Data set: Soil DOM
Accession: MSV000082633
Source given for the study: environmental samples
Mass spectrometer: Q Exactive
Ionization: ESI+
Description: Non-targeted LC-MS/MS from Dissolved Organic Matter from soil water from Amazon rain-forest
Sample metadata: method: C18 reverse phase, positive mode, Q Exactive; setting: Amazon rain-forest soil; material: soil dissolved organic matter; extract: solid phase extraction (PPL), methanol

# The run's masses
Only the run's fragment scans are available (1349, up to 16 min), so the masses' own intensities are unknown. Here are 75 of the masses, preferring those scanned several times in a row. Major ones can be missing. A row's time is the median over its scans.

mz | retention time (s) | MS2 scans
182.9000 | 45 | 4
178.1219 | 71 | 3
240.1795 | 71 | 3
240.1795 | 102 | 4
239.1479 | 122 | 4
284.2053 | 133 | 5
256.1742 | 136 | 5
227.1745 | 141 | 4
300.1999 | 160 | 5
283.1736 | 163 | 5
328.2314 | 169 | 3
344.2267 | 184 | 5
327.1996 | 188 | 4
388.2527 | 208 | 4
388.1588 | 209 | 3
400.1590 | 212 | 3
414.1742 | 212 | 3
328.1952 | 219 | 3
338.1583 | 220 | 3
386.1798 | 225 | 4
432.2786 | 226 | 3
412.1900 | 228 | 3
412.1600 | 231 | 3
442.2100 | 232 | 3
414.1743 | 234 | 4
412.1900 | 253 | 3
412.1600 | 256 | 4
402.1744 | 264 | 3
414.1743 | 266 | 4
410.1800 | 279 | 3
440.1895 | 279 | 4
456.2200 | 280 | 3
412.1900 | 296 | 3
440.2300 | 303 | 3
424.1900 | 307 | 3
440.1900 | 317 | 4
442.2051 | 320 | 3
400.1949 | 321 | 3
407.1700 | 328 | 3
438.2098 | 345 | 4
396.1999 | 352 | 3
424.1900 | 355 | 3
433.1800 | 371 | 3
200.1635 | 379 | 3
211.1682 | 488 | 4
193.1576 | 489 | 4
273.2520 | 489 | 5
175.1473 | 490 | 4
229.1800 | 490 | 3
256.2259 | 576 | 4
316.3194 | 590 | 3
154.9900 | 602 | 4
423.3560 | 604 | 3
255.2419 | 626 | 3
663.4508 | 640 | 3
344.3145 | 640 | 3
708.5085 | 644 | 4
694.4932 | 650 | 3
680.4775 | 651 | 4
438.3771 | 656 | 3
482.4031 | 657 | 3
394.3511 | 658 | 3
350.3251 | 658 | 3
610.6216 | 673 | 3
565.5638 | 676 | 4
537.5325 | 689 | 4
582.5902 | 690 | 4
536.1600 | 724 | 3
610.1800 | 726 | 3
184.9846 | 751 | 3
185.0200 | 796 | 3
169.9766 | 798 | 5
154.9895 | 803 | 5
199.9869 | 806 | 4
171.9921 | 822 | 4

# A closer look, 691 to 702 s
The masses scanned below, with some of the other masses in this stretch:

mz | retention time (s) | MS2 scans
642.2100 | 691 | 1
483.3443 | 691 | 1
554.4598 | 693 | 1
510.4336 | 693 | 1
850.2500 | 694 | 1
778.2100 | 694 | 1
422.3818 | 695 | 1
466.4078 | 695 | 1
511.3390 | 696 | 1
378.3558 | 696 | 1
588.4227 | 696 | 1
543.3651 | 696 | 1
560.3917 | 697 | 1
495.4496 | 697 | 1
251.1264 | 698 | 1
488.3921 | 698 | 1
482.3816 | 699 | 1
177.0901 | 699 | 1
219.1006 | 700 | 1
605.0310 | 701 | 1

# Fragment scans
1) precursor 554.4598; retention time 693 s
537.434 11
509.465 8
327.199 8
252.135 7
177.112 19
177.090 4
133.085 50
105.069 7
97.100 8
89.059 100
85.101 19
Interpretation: Likely formula C29H60O8 ([M+NH4]+, ion C29H64NO8+). Likely class: Organooxygen compounds.
Structure candidates for C29H60O8 [M+NH4]+, most likely first: CCCCCCCCCCCCCCCOCCOCCOCCOCCOCCOCCOCCO (0.48) | none of these (0.52)
Peaks: 537.434 C29H61O8+ (NH3 lost) | 327.199 C14H31O8+ | 177.090 C11H13O2+ | 105.069 C8H9+ | 97.100 C7H13+ | 85.101 C6H13+

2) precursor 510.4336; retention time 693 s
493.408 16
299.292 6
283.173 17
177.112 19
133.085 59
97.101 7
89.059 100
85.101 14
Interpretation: Likely formula C27H56O7 ([M+NH4]+, ion C27H60NO7+). Likely class: Organooxygen compounds.
Structure candidates for C27H56O7 [M+NH4]+, most likely first: CCCCCCCCCCCCCCCOCCOCCOCCOCCOCCOCCO (0.50) | none of these (0.50)
Peaks: 493.408 C27H57O7+ (NH3 lost) | 283.173 C12H27O7+ | 97.101 C7H13+ | 85.101 C6H13+

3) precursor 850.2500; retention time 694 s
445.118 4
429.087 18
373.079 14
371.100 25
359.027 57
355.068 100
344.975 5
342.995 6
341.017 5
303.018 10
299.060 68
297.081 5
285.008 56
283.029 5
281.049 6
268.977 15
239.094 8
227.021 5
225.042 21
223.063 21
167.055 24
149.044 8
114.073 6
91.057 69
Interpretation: Likely siloxane background ion.

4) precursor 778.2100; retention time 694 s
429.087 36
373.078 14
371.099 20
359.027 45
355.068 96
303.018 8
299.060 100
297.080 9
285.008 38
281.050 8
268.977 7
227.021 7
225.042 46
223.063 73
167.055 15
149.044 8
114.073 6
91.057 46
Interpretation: Likely siloxane background ion.

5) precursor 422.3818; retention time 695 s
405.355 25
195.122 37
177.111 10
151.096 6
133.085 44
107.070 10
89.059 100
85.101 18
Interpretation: Tentatively 2-[2-[2-(2-pentadecoxyethoxy)ethoxy]ethoxy]ethanol, CCCCCCCCCCCCCCCOCCOCCOCCOCCO or a related isomer (C23H48O5, [M+NH4]+). Likely class: Organooxygen compounds.
Peaks: 405.355 C23H49O5+ (NH3 lost) | 195.122 C8H19O5+ | 151.096 C6H15O4+ | 107.070 C4H11O3+ | 85.101 C6H13+

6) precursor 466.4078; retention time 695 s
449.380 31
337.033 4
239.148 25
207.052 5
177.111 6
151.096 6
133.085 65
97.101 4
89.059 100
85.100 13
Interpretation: Tentatively CCCCCCCCCCCCCCCOCCOCCOCCOCCOCCO or a related isomer (C25H52O6, [M+NH4]+). Likely class: Organooxygen compounds.
Peaks: 449.380 C25H53O6+ (NH3 lost) | 239.148 C10H23O6+ | 151.096 C6H15O4+ | 97.101 C7H13+ | 85.100 C6H13+

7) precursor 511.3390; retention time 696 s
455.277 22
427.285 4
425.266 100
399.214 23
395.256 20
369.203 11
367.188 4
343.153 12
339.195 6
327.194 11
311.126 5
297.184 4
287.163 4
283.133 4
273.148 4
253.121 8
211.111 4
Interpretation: Ion formula C32H47O5+; adduct and structure open.
Peaks: 455.277 C28H39O5+ (C4H8 lost) | 425.266 C27H37O4+ (C5H10O lost) | 399.214 C24H31O5+ | 395.256 C26H35O3+ | 369.203 C23H29O4+ | 367.188 C23H27O4+ | 343.153 C20H23O5+ | 339.195 C22H27O3+ | 327.194 C21H27O3+ | 311.126 C19H19O4+ | 297.184 C20H25O2+ | 287.163 C18H23O3+ | 283.133 C18H19O3+ | 273.148 C17H21O3+ | 253.121 C17H17O2+ | 211.111 C15H15O+

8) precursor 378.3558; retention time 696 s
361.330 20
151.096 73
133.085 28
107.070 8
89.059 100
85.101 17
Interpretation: Tentatively 2-[2-(2-pentadecoxyethoxy)ethoxy]ethanol, CCCCCCCCCCCCCCCOCCOCCOCCO or a related isomer (C21H44O4, [M+NH4]+). Likely class: Organooxygen compounds.
Peaks: 361.330 C21H45O4+ (NH3 lost) | 151.096 C6H15O4+ | 107.070 C4H11O3+ | 85.101 C6H13+

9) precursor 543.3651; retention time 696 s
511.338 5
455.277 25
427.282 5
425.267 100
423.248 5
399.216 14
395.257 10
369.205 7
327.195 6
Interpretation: Likely formula C33H50O6 ([M+H]+, ion C33H51O6+).
Peaks: 511.338 C32H47O5+ (CH4O lost) | 455.277 C28H39O5+ (C5H12O lost) | 427.282 C27H39O4+ | 425.267 C27H37O4+ | 399.216 C24H31O5+ | 395.257 C26H35O3+ | 369.205 C23H29O4+ | 327.195 C21H27O3+

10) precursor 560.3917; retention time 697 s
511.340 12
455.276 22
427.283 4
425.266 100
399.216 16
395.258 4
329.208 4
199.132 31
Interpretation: Appears at about the same time as scan 9, and together they fit one molecule, C33H50O6, as [M+H]+ there and [M+NH4]+ here. So this ion is probably C33H54NO6+.

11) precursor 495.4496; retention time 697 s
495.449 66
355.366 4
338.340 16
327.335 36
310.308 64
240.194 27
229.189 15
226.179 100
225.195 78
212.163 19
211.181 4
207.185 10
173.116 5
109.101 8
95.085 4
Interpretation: Likely formula C30H58N2O3 ([M+H]+, ion C30H59N2O3+). Likely class: Fatty Acyls.
Peaks: 495.449 C30H59N2O3+ precursor | 355.366 C22H47N2O+ | 338.340 C22H44NO+ | 327.335 C20H43N2O+ | 310.308 C20H40NO+ | 240.194 C14H26NO2+ | 229.189 C12H25N2O2+ | 226.179 C13H24NO2+ | 225.195 C13H25N2O+ | 212.163 C12H22NO2+ | 211.181 C12H23N2O+ | 207.185 C13H23N2+ | 173.116 C9H17O3+ | 109.101 C8H13+ | 95.085 C7H11+

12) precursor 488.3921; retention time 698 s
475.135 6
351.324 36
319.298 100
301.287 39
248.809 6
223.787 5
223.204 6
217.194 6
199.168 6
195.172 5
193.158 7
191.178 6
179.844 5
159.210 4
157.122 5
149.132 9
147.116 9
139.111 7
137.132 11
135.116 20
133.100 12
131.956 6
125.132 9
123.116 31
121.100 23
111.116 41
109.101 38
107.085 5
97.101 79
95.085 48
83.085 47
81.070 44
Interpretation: Likely formula C27H50O6 ([M+NH4]+, ion C27H54NO6+).
Peaks: 351.324 C23H43O2+ | 223.204 C15H27O+ | 217.194 C16H25+ | 199.168 C12H23O2+ | 193.158 C13H21O+ | 191.178 C14H23+ | 157.122 C9H17O2+ | 149.132 C11H17+ | 147.116 C11H15+ | 139.111 C9H15O+ | 137.132 C10H17+ | 135.116 C10H15+ | 133.100 C10H13+ | 125.132 C9H17+ | 123.116 C9H15+ | 121.100 C9H13+ | 111.116 C8H15+ | 109.101 C8H13+ | 107.085 C8H11+ | 97.101 C7H13+ | 95.085 C7H11+ | 83.085 C6H11+ | 81.070 C6H9+

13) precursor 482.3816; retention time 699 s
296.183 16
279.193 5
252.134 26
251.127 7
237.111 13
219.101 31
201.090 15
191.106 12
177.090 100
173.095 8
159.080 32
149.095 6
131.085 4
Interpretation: Formula candidates: C28H52NO5+ 0.89. If C28H52NO5+: fragment formulas: 296.183 C16H26NO4+, 279.193 C17H27O3+, 251.127 C14H19O4+, 237.111 C13H17O4+, 219.101 C13H15O3+, 201.090 C13H13O2+, 191.106 C12H15O2+, 177.090 C11H13O2+, 173.095 C12H13O+, 159.080 C11H11O+, 149.095 C10H13O+, 131.085 C10H11+.

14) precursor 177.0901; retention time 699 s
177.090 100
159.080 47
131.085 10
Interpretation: Likely formula C11H12O2 ([M+H]+, ion C11H13O2+).
Structure candidates for C11H12O2 [M+H]+, most likely first: 3-propan-2-yl-3H-2-benzofuran-1-one, CC(C)C1OC(=O)c2ccccc21 (0.15) | 3-propyl-3H-2-benzofuran-1-one, CCCC1OC(=O)c2ccccc21 (0.08) | 3,4-dimethyl-3,4-dihydroisochromen-1-one, CC1OC(=O)c2ccccc2C1C (0.06) | 3-(4-ethylphenyl)prop-2-enoic acid, CCc1ccc(C=CC(=O)O)cc1 (0.04) | none of these (0.67)
Peaks: 177.090 C11H13O2+ precursor | 159.080 C11H11O+ (H2O lost) | 131.085 C10H11+ (CH2O2 lost)

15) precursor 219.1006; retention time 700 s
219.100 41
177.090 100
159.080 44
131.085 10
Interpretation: Likely formula C13H14O3 ([M+H]+, ion C13H15O3+).
Structure candidates for C13H14O3 [M+H]+, most likely first: Bitalin a, C=C(CO)C1Cc2cc(C(C)=O)ccc2O1 (0.28) | CC(=O)c1ccc2c(c1)OC(C)(C)C1OC21 (0.07) | CC(=O)Oc1ccc(O)c2c1C1CCC2C1 (0.05) | De-O-methylacetovanillochromene, CC(=O)c1cc(O)c2c(c1)C=CC(C)(C)O2 (0.03) | none of these (0.57)
Peaks: 219.100 C13H15O3+ precursor | 177.090 C11H13O2+ (C2H2O lost) | 159.080 C11H11O+ (C2H4O2 lost) | 131.085 C10H11+ (C3H4O3 lost)

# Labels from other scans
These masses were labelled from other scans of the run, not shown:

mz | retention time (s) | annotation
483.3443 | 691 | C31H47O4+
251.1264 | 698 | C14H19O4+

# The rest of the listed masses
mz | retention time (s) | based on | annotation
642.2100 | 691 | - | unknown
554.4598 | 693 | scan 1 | probably C29H60O8 [M+NH4]+, in a PEG-type series, so probably a contaminant
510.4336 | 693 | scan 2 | probably C27H56O7 [M+NH4]+, in a PEG-type series, so probably a contaminant
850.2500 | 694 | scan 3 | probably a siloxane background ion
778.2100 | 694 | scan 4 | probably a siloxane background ion
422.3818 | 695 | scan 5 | tentatively 2-[2-[2-(2-pentadecoxyethoxy)ethoxy]ethoxy]ethanol or an isomer, C23H48O5 [M+NH4]+, usually a lab contaminant
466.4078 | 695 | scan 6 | tentatively CCCCCCCCCCCCCCCOCCOCCOCCOCCOCCO or an isomer, C25H52O6 [M+NH4]+, usually a lab contaminant
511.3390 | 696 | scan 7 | C32H47O5+
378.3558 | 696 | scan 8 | tentatively 2-[2-(2-pentadecoxyethoxy)ethoxy]ethanol or an isomer, C21H44O4 [M+NH4]+, usually a lab contaminant
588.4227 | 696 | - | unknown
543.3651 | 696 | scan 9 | probably C33H50O6 [M+H]+
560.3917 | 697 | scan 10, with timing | probably [M+NH4]+ of the molecule that gives 543.3651 (C33H50O6)
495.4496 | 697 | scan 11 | probably C30H58N2O3 [M+H]+
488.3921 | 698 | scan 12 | probably C27H50O6 [M+NH4]+
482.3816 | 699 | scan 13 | unknown
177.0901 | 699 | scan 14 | probably C11H12O2 [M+H]+
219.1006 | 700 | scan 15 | probably C13H14O3 [M+H]+
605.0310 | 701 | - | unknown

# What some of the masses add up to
- At 696 s, 2 masses probably come from one molecule, C33H50O6: 543.3651 [M+H]+ and 560.3917 [M+NH4]+.